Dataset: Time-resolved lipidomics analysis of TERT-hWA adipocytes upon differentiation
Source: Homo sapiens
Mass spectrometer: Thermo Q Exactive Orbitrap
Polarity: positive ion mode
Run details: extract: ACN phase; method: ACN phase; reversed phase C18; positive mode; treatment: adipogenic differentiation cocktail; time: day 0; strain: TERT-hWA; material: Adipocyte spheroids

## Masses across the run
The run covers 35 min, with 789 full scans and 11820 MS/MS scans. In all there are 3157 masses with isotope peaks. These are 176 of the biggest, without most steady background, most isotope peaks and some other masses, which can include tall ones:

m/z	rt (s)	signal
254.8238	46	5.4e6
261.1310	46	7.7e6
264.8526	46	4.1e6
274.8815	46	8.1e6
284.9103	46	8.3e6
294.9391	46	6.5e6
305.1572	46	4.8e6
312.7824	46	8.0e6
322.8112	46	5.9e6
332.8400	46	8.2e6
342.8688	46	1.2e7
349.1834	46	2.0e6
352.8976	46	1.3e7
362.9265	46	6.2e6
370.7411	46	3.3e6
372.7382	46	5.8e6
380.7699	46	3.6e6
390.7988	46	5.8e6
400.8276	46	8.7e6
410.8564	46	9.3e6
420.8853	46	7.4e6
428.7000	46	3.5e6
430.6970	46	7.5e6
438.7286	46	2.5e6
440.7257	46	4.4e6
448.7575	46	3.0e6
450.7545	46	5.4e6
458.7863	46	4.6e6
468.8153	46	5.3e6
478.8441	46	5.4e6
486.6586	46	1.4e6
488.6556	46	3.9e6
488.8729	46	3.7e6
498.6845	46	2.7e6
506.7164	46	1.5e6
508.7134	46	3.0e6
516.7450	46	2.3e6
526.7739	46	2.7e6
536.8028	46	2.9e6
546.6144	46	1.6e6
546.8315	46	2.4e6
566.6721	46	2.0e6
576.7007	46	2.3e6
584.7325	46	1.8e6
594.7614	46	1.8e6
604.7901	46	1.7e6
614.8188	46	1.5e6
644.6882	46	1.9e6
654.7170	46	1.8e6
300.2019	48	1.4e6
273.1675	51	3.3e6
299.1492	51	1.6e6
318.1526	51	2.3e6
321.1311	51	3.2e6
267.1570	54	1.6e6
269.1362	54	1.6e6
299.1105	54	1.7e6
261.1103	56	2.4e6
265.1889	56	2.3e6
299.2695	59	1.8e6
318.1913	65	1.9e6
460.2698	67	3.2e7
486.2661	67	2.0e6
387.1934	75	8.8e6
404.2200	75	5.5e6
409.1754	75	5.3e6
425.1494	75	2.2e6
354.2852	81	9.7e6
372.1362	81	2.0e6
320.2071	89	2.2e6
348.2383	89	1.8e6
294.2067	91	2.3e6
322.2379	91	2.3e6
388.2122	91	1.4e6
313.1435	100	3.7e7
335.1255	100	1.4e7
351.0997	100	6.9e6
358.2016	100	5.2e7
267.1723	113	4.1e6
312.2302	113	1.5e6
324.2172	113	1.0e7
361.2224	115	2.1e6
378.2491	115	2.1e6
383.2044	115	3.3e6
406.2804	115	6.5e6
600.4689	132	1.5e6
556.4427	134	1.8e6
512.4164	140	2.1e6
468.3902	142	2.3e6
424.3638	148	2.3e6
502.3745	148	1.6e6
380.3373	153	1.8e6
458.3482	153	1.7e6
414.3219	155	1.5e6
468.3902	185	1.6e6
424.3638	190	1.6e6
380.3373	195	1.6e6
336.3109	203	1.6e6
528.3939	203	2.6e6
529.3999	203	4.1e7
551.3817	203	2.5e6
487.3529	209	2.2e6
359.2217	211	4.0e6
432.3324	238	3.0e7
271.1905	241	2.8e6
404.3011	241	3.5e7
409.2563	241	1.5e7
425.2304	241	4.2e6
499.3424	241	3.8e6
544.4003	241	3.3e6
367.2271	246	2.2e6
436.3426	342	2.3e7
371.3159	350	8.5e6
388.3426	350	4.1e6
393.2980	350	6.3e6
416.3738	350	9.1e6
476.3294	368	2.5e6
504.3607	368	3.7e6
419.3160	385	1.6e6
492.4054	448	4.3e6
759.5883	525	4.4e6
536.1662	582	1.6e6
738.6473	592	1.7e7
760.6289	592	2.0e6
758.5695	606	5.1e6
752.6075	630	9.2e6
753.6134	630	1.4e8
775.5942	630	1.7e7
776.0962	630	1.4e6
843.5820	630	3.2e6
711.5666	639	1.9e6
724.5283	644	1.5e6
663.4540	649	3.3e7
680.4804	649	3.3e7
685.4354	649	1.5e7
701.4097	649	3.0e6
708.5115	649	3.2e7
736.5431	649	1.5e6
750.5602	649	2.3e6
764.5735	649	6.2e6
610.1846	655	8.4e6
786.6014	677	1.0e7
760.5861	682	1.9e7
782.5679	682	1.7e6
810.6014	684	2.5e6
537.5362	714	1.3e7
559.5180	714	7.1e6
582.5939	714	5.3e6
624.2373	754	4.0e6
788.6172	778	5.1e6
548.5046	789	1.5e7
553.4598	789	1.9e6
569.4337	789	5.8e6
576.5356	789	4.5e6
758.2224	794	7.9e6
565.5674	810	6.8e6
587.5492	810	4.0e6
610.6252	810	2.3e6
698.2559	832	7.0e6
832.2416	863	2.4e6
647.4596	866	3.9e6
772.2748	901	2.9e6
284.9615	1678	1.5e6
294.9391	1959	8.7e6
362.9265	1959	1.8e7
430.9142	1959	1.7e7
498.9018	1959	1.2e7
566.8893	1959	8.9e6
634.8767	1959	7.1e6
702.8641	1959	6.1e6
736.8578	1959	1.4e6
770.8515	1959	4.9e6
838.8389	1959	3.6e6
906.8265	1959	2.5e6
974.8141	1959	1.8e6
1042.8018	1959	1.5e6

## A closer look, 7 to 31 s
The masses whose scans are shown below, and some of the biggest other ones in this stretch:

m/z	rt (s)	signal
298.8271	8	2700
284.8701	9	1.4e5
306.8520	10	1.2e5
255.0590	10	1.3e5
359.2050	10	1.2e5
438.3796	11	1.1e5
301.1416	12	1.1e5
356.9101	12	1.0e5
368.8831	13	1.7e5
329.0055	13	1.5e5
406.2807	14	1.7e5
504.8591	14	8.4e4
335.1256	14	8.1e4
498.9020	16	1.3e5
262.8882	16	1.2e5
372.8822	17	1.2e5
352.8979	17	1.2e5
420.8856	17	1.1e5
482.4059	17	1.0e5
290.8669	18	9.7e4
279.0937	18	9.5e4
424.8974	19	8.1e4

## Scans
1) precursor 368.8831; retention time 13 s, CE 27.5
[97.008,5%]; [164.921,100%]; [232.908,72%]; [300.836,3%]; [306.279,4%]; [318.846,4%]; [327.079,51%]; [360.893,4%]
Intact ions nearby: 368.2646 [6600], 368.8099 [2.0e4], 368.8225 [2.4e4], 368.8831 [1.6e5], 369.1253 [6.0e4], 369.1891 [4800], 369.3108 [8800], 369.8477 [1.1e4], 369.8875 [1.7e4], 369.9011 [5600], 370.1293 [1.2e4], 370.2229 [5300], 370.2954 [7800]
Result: Likely inorganic or metal-containing ion. Estimated probability 0.80.

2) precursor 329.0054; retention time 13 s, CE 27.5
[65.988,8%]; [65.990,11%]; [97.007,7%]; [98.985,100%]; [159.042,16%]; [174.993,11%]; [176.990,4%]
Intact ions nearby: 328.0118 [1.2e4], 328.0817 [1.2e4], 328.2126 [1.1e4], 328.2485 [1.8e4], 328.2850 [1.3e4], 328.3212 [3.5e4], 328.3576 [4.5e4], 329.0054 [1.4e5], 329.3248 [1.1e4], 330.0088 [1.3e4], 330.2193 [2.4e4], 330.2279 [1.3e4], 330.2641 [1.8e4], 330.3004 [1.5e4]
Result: Ion formula probably C9H19Cl3O4P+. The selected precursor is its M+2 isotope peak.

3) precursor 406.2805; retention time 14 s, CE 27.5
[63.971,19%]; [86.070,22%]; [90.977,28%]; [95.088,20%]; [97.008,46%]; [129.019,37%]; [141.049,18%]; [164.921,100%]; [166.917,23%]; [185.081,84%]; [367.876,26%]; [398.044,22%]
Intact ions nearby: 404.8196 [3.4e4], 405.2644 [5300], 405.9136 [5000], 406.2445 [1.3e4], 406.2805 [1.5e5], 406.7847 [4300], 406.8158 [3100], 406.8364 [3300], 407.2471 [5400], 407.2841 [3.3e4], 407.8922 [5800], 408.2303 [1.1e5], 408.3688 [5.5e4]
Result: Ion formula probably C20H40NO7+. This spectrum alone may not be enough to confirm it. Some main peaks are unassigned, so the spectrum may be mixed.

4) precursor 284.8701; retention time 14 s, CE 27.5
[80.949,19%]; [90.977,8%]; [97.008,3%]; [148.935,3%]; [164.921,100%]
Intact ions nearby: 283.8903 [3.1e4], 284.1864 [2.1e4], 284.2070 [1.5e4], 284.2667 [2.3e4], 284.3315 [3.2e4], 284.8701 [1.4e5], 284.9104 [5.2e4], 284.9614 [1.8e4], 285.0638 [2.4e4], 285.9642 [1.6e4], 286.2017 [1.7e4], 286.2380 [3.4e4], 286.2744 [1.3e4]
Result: Likely inorganic or metal-containing ion. Estimated probability 0.80. The spectrum may be mixed.

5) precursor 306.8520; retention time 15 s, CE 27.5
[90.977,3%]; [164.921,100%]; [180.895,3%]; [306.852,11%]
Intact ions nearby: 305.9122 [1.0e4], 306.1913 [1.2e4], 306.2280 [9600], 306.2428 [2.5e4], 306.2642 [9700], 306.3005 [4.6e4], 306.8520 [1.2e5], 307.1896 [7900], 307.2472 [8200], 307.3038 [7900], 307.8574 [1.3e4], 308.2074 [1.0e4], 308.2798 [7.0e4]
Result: Likely inorganic or metal-containing ion. Estimated probability 0.80.

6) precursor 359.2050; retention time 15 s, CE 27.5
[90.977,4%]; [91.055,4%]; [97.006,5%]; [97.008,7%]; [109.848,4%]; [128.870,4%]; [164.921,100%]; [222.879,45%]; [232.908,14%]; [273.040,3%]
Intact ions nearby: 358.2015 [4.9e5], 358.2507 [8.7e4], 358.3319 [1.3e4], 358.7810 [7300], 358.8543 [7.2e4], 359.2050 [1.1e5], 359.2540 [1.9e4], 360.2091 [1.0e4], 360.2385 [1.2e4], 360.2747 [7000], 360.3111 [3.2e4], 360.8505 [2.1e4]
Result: Ion formula probably C21H28NO4+. The selected precursor is its M+1 isotope peak.

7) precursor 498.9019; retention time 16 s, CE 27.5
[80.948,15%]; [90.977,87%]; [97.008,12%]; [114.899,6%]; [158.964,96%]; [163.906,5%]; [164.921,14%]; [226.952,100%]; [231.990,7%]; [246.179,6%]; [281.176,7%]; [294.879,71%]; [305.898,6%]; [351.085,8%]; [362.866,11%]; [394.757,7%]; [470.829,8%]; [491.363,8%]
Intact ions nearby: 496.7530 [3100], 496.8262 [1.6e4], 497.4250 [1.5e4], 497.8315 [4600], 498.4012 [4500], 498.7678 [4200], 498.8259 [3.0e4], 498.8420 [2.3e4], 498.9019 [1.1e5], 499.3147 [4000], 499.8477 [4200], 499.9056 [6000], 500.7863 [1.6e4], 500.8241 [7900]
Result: Likely salt cluster ion. Estimated probability 0.80.

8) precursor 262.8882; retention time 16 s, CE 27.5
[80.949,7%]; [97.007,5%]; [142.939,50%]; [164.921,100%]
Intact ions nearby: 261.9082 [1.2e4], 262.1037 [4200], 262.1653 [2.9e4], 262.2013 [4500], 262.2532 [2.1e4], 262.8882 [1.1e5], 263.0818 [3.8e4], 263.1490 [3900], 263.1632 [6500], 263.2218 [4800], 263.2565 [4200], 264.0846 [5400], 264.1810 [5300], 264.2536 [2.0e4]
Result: Likely inorganic or metal-containing ion. Estimated probability 0.80.

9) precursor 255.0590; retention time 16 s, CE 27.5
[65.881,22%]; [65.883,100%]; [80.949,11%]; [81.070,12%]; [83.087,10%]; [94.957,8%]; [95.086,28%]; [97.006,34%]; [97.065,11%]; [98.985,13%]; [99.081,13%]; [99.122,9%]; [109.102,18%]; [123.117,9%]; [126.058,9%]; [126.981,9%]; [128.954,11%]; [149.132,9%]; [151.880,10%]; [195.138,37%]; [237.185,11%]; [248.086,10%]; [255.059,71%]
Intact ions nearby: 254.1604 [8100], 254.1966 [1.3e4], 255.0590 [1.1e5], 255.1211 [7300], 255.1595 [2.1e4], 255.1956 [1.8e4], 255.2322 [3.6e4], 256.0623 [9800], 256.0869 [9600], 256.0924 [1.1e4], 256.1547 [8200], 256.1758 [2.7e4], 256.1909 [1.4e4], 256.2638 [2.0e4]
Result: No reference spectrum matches. Formula: undetermined.

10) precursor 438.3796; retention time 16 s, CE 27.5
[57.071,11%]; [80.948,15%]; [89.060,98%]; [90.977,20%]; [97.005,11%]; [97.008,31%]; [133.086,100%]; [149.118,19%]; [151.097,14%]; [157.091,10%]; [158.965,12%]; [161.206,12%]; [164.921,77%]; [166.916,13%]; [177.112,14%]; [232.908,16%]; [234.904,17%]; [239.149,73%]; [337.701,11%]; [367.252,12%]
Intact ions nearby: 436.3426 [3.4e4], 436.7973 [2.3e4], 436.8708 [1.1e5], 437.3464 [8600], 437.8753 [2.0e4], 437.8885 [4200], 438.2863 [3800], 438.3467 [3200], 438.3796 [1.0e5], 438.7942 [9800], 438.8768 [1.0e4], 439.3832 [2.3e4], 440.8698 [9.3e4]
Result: Likely formula C23H48O6 ([M+NH4]+, ion C23H52NO6+). Estimated probability 0.81.
Peak formulas, by exact mass:
239.149 = C10H23O6+
151.097 = C6H15O4+
149.118 = C7H17O3+
57.071 = C4H9+
Candidates for C23H48O6 [M+NH4]+, with the chance of each:
2-[2-[2-[2-(2-tridecoxyethoxy)ethoxy]ethoxy]ethoxy]ethanol, CCCCCCCCCCCCCOCCOCCOCCOCCOCCO: 14%
CCCCCCCCCCCC(C)OCCOCCOCCOCCOCCO (in silico): 8%
not listed: 78%

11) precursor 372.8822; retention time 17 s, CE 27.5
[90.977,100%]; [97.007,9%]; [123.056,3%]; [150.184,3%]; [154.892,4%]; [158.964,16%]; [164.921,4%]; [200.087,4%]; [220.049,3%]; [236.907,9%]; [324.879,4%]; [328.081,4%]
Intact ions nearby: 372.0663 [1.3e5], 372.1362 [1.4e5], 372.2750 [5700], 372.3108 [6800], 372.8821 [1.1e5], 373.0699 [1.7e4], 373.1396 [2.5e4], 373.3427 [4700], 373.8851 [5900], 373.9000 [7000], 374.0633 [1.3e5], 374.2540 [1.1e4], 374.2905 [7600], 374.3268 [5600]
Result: Likely inorganic or metal-containing ion. Estimated probability 0.80.

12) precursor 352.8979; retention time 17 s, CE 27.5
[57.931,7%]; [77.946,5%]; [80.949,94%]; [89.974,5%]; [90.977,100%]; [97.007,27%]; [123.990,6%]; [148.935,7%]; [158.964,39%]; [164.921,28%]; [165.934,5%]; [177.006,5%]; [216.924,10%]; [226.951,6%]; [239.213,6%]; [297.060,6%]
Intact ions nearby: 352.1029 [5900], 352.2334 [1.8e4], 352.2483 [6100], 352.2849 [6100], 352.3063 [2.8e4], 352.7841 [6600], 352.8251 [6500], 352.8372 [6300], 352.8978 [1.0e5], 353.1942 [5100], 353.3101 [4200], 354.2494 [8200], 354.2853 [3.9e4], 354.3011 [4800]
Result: Likely inorganic or metal-containing ion. Estimated probability 0.80.

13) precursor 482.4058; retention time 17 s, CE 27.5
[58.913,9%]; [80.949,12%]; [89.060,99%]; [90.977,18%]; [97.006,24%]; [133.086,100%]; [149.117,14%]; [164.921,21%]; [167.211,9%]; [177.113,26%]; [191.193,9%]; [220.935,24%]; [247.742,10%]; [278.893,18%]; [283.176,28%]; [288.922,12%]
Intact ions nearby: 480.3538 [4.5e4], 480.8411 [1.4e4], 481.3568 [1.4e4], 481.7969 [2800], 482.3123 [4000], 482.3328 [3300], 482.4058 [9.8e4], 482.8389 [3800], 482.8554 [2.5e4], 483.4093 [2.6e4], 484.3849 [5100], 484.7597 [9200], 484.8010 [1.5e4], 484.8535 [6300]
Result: Likely formula C25H52O7 ([M+NH4]+, ion C25H56NO7+). This scan alone may not settle the call. Estimated probability 0.91.
Peak formulas, by exact mass:
283.176 = C12H27O7+
149.117 = C7H17O3+
Candidates for C25H52O7 [M+NH4]+, with the chance of each:
CCCCCCCCCCCCCOCCOCCOCCOCCOCCOCCO: 26%
CC(C)CCCCCCCCCCOCCOCCOCCOCCOCCOCCO: 4%
CCCCCCCCCCCC(C)OCCOCCOCCOCCOCCOCCO (in silico): 3%
not listed: 67%

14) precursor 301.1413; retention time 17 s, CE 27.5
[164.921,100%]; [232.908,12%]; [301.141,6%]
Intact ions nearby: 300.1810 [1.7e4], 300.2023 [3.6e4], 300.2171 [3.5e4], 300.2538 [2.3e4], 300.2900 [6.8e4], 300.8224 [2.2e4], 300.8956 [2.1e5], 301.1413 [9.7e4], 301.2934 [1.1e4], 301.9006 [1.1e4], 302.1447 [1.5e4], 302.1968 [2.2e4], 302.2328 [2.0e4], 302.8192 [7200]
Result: The ion is C16H22NaO4+. Another ion of the same compound would help confirm this. Some main peaks are unassigned, so the spectrum may be mixed. The spectrum may be mixed.

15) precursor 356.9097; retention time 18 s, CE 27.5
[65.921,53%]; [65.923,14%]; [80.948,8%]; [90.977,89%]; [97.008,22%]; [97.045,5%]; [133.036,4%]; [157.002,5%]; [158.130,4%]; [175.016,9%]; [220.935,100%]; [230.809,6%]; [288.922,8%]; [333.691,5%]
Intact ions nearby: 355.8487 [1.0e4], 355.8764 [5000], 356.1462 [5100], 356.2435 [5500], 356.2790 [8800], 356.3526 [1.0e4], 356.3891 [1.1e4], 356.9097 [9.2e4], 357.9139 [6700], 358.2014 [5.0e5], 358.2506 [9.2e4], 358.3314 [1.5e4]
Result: Likely inorganic or metal-containing ion. Estimated probability 0.80.

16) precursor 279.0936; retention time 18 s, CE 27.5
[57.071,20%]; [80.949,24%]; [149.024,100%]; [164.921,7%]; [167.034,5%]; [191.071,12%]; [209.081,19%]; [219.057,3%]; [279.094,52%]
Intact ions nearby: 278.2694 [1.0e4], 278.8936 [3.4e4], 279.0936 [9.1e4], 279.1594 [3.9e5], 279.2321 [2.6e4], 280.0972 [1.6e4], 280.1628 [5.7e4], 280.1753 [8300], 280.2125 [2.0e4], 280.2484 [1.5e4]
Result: Ion formula probably C18H16OP+. Some main peaks are unassigned, so the spectrum may be mixed. The spectrum may be mixed.

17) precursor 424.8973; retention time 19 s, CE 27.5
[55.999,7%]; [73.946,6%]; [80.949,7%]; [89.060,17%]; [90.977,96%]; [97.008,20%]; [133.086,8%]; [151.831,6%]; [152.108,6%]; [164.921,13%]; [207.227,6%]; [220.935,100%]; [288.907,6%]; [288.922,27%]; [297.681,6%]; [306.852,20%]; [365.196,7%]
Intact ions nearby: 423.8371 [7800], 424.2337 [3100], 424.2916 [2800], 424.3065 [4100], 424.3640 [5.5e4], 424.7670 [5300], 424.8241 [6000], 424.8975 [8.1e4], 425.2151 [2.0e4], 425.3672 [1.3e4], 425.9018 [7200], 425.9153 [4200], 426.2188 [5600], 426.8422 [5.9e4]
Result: Likely inorganic or metal-containing ion. Estimated probability 0.80.

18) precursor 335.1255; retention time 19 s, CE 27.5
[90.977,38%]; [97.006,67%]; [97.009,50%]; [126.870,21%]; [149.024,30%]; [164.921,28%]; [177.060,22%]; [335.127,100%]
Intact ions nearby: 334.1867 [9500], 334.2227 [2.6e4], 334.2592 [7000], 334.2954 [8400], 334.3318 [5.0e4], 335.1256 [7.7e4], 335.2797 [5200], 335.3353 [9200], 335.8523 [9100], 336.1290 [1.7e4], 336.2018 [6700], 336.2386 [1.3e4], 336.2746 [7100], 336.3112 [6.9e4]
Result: The ion is C19H20NaO4+. Another ion of the same compound would help confirm this.

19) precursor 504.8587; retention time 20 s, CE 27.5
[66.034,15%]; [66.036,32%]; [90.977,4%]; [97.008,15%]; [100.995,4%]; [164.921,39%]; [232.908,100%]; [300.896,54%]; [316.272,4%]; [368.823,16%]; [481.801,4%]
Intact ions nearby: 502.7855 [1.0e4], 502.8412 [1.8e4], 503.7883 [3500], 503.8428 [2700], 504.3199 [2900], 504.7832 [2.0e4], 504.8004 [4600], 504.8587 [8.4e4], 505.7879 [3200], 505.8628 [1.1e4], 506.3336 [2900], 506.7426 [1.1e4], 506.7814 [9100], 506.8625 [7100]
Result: Likely inorganic or metal-containing ion. Estimated probability 0.80.

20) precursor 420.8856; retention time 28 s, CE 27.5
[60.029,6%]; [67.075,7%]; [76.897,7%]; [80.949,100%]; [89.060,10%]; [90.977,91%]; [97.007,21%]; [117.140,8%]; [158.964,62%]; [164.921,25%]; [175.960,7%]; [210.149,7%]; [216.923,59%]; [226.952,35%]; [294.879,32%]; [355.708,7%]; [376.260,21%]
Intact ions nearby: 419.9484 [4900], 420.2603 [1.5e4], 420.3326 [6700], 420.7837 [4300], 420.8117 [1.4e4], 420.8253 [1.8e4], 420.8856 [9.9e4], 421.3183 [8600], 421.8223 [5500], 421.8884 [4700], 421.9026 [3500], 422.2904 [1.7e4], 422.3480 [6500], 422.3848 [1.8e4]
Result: Likely inorganic or metal-containing ion. Estimated probability 0.80.

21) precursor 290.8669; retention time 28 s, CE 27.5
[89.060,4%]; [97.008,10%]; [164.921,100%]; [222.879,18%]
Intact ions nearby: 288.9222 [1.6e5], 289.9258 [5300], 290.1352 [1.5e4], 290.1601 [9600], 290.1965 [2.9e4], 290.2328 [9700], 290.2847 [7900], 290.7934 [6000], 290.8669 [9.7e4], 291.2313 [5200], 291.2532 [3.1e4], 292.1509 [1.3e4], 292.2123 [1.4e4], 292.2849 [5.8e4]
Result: Likely inorganic or metal-containing ion. Estimated probability 0.80.

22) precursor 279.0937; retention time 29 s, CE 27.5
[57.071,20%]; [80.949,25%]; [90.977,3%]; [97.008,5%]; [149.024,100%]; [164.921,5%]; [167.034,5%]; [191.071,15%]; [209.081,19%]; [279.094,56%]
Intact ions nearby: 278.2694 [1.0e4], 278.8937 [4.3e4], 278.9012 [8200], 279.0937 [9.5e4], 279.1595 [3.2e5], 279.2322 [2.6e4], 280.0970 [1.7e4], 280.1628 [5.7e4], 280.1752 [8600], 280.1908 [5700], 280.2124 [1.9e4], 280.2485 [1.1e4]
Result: Ion formula probably C18H16OP+. Some main peaks are unassigned, so the spectrum may be mixed. The spectrum may be mixed.

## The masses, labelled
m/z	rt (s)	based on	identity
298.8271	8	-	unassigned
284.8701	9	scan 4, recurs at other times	probably an inorganic or metal-containing ion (perhaps background, or a peak's tail)
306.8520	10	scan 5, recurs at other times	probably an inorganic or metal-containing ion (perhaps background, or a peak's tail)
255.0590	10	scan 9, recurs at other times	unassigned (perhaps background, or a peak's tail)
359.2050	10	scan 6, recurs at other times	perhaps an isotope peak of C21H28NO4+ (perhaps background, or a peak's tail)
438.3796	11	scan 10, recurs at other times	probably C23H48O6 [M+NH4]+ (perhaps background, or a peak's tail)
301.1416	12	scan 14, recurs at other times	probably C16H22NaO4+ (the spectrum may be mixed) (perhaps background, or a peak's tail)
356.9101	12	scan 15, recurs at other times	probably an inorganic or metal-containing ion (perhaps background, or a peak's tail)
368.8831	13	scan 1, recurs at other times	probably an inorganic or metal-containing ion (perhaps background, or a peak's tail)
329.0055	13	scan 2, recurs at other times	perhaps an isotope peak of C9H19Cl3O4P+ (perhaps background, or a peak's tail)
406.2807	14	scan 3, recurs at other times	tentatively C20H40NO7+ (the spectrum may be mixed) (perhaps background, or a peak's tail)
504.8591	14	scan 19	probably an inorganic or metal-containing ion
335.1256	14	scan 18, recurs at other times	probably C19H20NaO4+ (perhaps background, or a peak's tail)
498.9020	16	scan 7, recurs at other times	probably a salt cluster ion (perhaps background, or a peak's tail)
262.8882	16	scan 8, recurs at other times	probably an inorganic or metal-containing ion (perhaps background, or a peak's tail)
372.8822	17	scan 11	probably an inorganic or metal-containing ion
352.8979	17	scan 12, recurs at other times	probably an inorganic or metal-containing ion (perhaps background, or a peak's tail)
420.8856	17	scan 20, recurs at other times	probably an inorganic or metal-containing ion (perhaps background, or a peak's tail)
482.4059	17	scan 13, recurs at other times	probably C25H52O7 [M+NH4]+ (perhaps background, or a peak's tail)
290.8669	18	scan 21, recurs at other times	probably an inorganic or metal-containing ion (perhaps background, or a peak's tail)
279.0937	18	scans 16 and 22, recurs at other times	tentatively C18H16OP+ (the spectrum may be mixed) (perhaps background, or a peak's tail)
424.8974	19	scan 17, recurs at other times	probably an inorganic or metal-containing ion (perhaps background, or a peak's tail)